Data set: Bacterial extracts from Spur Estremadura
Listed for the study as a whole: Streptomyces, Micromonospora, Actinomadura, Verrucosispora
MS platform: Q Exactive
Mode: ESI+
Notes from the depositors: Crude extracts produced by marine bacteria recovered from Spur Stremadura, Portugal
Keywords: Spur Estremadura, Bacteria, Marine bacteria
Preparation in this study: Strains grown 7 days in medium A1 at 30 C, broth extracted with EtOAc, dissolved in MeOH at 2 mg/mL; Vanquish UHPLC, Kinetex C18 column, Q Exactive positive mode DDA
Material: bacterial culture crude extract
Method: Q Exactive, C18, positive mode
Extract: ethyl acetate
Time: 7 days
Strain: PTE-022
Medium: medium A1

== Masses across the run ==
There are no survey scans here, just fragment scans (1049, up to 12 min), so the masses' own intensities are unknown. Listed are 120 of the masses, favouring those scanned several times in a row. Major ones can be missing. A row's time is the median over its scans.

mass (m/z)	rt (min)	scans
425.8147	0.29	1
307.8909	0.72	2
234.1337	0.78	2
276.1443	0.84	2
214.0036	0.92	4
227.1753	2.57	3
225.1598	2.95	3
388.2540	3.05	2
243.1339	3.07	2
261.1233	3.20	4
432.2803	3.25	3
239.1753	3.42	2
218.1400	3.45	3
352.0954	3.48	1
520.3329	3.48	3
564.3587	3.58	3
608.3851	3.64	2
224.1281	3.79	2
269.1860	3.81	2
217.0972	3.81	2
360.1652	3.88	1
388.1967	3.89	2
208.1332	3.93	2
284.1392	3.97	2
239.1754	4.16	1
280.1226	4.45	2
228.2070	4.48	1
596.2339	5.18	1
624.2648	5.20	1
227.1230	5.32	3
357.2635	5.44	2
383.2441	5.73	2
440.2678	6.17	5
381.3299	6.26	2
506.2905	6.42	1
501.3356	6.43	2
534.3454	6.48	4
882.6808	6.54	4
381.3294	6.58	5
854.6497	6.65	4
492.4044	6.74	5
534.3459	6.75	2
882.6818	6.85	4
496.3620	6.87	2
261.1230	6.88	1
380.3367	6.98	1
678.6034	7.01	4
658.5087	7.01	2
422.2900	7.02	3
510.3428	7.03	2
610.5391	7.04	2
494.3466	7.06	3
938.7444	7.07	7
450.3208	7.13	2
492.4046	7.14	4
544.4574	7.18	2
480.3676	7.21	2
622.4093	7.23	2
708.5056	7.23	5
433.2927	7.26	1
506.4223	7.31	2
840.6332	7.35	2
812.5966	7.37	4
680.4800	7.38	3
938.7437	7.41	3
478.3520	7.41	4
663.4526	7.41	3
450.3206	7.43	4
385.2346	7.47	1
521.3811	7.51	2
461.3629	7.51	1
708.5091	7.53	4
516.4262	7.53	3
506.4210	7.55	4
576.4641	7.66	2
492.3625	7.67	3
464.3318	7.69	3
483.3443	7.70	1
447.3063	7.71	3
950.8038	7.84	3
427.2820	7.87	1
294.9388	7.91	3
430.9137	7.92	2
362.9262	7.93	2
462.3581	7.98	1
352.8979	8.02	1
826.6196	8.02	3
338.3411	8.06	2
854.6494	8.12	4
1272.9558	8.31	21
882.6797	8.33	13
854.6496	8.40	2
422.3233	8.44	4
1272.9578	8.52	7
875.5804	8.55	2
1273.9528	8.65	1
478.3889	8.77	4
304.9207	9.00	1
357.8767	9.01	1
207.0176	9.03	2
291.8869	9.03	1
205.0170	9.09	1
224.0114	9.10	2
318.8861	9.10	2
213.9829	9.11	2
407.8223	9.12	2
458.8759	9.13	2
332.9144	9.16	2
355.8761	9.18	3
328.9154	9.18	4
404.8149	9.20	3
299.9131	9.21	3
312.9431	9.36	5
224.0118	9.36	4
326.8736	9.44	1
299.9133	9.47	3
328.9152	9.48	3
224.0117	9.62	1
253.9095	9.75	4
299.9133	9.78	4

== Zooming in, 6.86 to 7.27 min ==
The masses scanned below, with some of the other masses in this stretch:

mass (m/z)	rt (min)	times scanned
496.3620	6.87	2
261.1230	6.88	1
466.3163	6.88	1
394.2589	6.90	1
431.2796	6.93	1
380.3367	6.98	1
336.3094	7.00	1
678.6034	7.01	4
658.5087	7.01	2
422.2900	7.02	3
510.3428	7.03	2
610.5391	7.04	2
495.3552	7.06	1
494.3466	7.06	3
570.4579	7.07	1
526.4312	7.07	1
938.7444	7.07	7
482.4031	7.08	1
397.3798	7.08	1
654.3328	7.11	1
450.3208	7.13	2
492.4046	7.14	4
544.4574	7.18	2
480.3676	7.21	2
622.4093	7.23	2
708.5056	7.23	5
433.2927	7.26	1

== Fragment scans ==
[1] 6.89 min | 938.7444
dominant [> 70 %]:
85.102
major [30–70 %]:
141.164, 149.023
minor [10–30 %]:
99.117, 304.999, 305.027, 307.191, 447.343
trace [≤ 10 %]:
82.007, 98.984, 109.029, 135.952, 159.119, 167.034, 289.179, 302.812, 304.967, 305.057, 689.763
Best ion formula, uncertain: C58H100NO8+. This ion alone may not settle the call. Confidence 0.73.
Annotated peaks:
- m/z 85.102 C6H13+
- m/z 99.117 C7H15+
- m/z 109.029 C6H5O2+
- m/z 141.164 C10H21+
- m/z 149.023 C8H5O3+
- m/z 159.119 C12H15+
- m/z 167.034 C8H7O4+
- m/z 289.179 C18H25O3+
- m/z 307.191 C18H27O4+
- m/z 447.343 C28H47O4+

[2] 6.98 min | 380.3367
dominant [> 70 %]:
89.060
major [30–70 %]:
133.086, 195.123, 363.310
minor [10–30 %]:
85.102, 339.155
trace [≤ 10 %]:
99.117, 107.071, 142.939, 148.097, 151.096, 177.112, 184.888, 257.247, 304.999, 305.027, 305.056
Composition C20H46NO5+; not identified further. This ion alone may not settle the call. Confidence 0.91.
Annotated peaks:
- m/z 85.102 C6H13+
- m/z 107.071 C4H11O3+
- m/z 151.096 C6H15O4+
- m/z 195.123 C8H19O5+
- m/z 363.310 C20H43O5+ loss of NH3

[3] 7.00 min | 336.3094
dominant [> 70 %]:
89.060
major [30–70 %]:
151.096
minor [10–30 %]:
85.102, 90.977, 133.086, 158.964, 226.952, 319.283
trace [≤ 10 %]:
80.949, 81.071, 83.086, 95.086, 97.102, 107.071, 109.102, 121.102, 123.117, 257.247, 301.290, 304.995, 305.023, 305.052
[M+NH4]+ of C18H38O4; probably Triethylene Glycol Monododecyl Ether, CCCCCCCCCCCCOCCOCCOCCO or a near isomer. Confidence 0.71. Likely class: Organooxygen compounds.
Annotated peaks:
- m/z 81.071 C6H9+
- m/z 83.086 C6H11+
- m/z 85.102 C6H13+
- m/z 95.086 C7H11+
- m/z 97.102 C7H13+
- m/z 109.102 C8H13+
- m/z 151.096 C6H15O4+
- m/z 319.283 C18H39O4+ loss of NH3

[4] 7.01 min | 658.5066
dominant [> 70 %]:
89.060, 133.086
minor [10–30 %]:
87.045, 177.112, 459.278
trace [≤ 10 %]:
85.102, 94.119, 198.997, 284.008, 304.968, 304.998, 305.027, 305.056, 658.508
Likely formula C33H68O11 ([M+NH4]+, ion C33H72NO11+). Confidence 0.78. Likely class: Organooxygen compounds.
Annotated peaks:
- m/z 85.102 C6H13+
- m/z 87.045 C4H7O2+
- m/z 89.060 C4H9O2+
- m/z 133.086 C6H13O3+
- m/z 177.112 C8H17O4+
- m/z 459.278 C20H43O11+
- m/z 658.508 C33H72NO11+ precursor
Candidates for C33H68O11 [M+NH4]+, with the chance of each:
- C13-Alcohol-10-ethoxylate, CCCCCCCCCCCCCOCCOCCOCCOCCOCCOCCOCCOCCOCCOCCO: 0.23
- CCCCCCCCCCCC(C)OCCOCCOCCOCCOCCOCCOCCOCCOCCOCCO: 0.20
- CC(C)CCCCCCCCCCOCCOCCOCCOCCOCCOCCOCCOCCOCCOCCO: 0.05
- not listed: 0.52

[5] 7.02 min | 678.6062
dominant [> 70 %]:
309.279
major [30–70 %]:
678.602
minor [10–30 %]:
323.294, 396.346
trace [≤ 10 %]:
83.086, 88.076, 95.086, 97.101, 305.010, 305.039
[M+H]+ of C42H79NO5; a weak lead is CCCCCCCCC=CCCCCCCCC(=O)OCCN(CCO)CCOC(=O)CCCCCCCC=CCCCCCCCC or something close to it. Confidence 0.57.
Annotated peaks:
- m/z 83.086 C6H11+
- m/z 95.086 C7H11+
- m/z 97.101 C7H13+
- m/z 309.279 C20H37O2+
- m/z 323.294 C21H39O2+
- m/z 396.346 C24H46NO3+
- m/z 678.602 C42H80NO5+ precursor

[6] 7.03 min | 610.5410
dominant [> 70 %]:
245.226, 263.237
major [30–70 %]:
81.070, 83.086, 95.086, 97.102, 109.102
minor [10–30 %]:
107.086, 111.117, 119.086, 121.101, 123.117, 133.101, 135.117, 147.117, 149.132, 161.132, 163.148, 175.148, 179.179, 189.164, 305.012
Tentative formulas, best first: C37H72NO5+ 0.54. If right, neutral C37H68O5, [M+NH4]+. If C37H72NO5+: assigned product ions: 263.237 C18H31O+, 245.226 C18H29+, 189.164 C14H21+, 179.179 C13H23+, 175.148 C13H19+, 163.148 C12H19+, 161.132 C12H17+, 149.132 C11H17+, 147.117 C11H15+, 135.117 C10H15+, 133.101 C10H13+, 123.117 C9H15+, 121.101 C9H13+, 119.086 C9H11+, 111.117 C8H15+, 109.102 C8H13+, 107.086 C8H11+, 97.102 C7H13+, 95.086 C7H11+, 83.086 C6H11+, 81.070 C6H9+.

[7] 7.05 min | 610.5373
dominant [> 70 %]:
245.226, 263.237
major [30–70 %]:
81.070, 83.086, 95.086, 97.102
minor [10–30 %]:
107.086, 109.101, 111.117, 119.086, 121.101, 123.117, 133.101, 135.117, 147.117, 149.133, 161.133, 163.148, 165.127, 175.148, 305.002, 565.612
Small ions: 111.117 C8H15+, 97.102 C7H13+, 83.086 C6H11+. Tentative formulas, best first: C37H72NO5+ 0.27.

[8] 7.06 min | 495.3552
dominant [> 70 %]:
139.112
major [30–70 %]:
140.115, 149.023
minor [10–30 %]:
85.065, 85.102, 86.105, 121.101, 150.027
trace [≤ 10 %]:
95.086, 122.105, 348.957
Best ion formula, uncertain: C28H48NO6+. The selected precursor is its M+1 isotope peak. Confidence 0.88.

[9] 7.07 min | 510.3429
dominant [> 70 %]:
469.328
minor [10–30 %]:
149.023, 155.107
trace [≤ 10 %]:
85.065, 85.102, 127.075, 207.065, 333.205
Best ion formula, uncertain: C28H48NO7+. Some main peaks are unassigned, so the spectrum may be mixed.

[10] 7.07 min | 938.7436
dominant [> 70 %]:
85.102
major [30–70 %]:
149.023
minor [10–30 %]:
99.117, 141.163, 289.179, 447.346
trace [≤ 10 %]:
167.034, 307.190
Small ions: 141.163 C10H21+, 99.117 C7H15+, 85.102 C6H13+.

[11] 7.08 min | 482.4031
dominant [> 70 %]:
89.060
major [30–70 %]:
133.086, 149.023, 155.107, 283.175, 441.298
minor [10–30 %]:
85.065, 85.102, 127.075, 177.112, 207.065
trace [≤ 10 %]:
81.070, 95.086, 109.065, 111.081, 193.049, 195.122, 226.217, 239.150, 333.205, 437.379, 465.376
Likely formula C25H52O7 ([M+NH4]+, ion C25H56NO7+). Confidence 0.88. Likely class: Organooxygen compounds.
Annotated peaks:
- m/z 81.070 C6H9+
- m/z 85.065 C5H9O+
- m/z 85.102 C6H13+
- m/z 95.086 C7H11+
- m/z 109.065 C7H9O+
- m/z 111.081 C7H11O+
- m/z 127.075 C7H11O2+
- m/z 155.107 C9H15O2+
- m/z 195.122 C8H19O5+
- m/z 226.217 C14H28NO+
- m/z 239.150 C10H23O6+
- m/z 283.175 C12H27O7+
- m/z 465.376 C25H53O7+ loss of NH3
Candidates for C25H52O7 [M+NH4]+, with the chance of each:
- CCCCCCCCCCCCCOCCOCCOCCOCCOCCOCCO: 0.22
- CCCCCCCCCCCC(C)OCCOCCOCCOCCOCCOCCO (in silico): 0.06
- not listed: 0.72

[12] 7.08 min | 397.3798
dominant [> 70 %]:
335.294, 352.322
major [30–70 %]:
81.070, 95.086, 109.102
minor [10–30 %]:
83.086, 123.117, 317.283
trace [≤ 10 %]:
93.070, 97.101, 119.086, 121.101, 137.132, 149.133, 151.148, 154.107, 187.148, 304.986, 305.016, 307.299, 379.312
Precursor loses C2H7N to 352.322. Small ions: 97.101 C7H13+, 83.086 C6H11+.

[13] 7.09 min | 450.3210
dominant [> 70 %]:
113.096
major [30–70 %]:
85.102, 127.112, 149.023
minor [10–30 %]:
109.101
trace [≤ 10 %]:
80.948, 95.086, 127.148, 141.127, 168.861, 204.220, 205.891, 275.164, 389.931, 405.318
Likely formula C26H40O5 ([M+NH4]+, ion C26H44NO5+). Confidence 0.83. Likely class: Benzene and substituted derivatives.
Annotated peaks:
- m/z 85.102 C6H13+
- m/z 95.086 C7H11+
- m/z 109.101 C8H13+
- m/z 113.096 C7H13O+
- m/z 127.112 C8H15O+
- m/z 141.127 C9H17O+
- m/z 149.023 C8H5O3+
- m/z 275.164 C17H23O3+

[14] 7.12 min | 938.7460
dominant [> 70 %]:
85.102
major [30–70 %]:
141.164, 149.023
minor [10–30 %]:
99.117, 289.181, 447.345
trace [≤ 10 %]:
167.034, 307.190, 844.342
Small ions: 141.164 C10H21+, 99.117 C7H15+, 85.102 C6H13+.

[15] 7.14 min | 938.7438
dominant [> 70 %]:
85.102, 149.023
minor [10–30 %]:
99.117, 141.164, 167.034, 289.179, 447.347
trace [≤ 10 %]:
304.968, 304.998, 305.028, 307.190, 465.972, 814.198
Small ions: 141.164 C10H21+, 99.117 C7H15+, 85.102 C6H13+.

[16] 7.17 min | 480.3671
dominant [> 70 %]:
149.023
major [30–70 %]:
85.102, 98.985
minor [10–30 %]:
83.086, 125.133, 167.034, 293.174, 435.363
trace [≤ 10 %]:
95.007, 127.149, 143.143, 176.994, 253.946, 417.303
Likely formula C28H46O5 ([M+NH4]+, ion C28H50NO5+). Confidence 0.85. Likely class: Benzene and substituted derivatives.
Annotated peaks:
- m/z 83.086 C6H11+
- m/z 85.102 C6H13+
- m/z 125.133 C9H17+
- m/z 127.149 C9H19+
- m/z 143.143 C9H19O+
- m/z 149.023 C8H5O3+
- m/z 167.034 C8H7O4+
- m/z 293.174 C17H25O4+
- m/z 417.303 C26H41O4+

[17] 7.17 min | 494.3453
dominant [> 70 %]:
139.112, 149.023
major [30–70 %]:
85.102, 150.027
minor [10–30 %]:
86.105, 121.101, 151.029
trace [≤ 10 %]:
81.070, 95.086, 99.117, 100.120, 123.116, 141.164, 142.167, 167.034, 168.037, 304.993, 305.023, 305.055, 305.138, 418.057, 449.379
Composition C28H48NO6+; not identified further. A better scan would help confirm this. Confidence 0.95.
Annotated peaks:
- m/z 85.102 C6H13+
- m/z 95.086 C7H11+
- m/z 99.117 C7H15+
- m/z 121.101 C9H13+
- m/z 139.112 C9H15O+
- m/z 141.164 C10H21+
- m/z 149.023 C8H5O3+
- m/z 167.034 C8H7O4+

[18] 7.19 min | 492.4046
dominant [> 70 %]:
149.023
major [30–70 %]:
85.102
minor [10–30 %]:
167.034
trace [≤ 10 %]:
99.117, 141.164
[M+NH4]+ of C30H50O4; a weak lead is Diundecyl phthalate, CCCCCCCCCCCOC(=O)c1ccccc1C(=O)OCCCCCCCCCCC or something close to it. Confidence 0.51. Likely class: Benzene and substituted derivatives.
Annotated peaks:
- m/z 85.102 C6H13+
- m/z 99.117 C7H15+
- m/z 141.164 C10H21+
- m/z 149.023 C8H5O3+
- m/z 167.034 C8H7O4+

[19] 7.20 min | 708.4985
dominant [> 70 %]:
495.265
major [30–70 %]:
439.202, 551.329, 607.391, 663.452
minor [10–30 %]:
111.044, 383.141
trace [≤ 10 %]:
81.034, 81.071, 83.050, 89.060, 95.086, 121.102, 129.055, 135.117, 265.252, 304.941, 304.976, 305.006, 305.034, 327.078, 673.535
Small ions: 81.071 C6H9+. Tentative formulas, best first: C40H70NO9+ 0.10.

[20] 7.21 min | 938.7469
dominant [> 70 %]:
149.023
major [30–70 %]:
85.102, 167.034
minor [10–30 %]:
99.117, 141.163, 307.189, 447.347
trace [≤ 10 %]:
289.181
Small ions: 141.163 C10H21+, 99.117 C7H15+, 85.102 C6H13+.

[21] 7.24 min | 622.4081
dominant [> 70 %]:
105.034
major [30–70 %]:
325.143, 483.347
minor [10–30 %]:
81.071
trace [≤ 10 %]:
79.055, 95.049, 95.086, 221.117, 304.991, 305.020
Tentative formulas, best first: C31H61NO9P+ 0.17.

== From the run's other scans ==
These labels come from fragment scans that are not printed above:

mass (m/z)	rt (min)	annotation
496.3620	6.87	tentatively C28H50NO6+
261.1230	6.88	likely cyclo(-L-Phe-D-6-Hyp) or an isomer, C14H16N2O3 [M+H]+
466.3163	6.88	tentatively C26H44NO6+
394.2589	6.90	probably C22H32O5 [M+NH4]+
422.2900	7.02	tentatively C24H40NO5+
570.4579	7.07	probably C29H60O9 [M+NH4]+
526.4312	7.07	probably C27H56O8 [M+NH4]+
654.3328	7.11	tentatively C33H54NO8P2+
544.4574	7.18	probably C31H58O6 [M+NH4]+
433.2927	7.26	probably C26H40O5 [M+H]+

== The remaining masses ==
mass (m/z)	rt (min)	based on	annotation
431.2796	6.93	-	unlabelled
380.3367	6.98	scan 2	probably C20H46NO5+
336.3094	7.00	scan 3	likely Triethylene Glycol Monododecyl Ether or an isomer, C18H38O4 [M+NH4]+, usually a lab contaminant
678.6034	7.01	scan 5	tentatively CCCCCCCCC=CCCCCCCCC(=O)OCCN(CCO)CCOC(=O)CCCCCCCC=CCCCCCCCC or an isomer, C42H79NO5 [M+H]+
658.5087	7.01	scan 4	probably C33H68O11 [M+NH4]+
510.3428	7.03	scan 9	tentatively C28H48NO7+ (the spectrum may be mixed)
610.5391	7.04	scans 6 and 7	unlabelled
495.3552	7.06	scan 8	perhaps an isotope peak of C28H48NO6+
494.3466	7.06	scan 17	probably C28H48NO6+
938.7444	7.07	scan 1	tentatively C58H100NO8+
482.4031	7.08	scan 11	probably C25H52O7 [M+NH4]+
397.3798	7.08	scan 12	unlabelled
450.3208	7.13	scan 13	probably C26H40O5 [M+NH4]+
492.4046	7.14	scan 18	tentatively Diundecyl phthalate or an isomer, C30H50O4 [M+NH4]+, usually a lab contaminant
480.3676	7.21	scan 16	probably C28H46O5 [M+NH4]+
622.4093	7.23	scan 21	unlabelled
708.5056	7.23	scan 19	unlabelled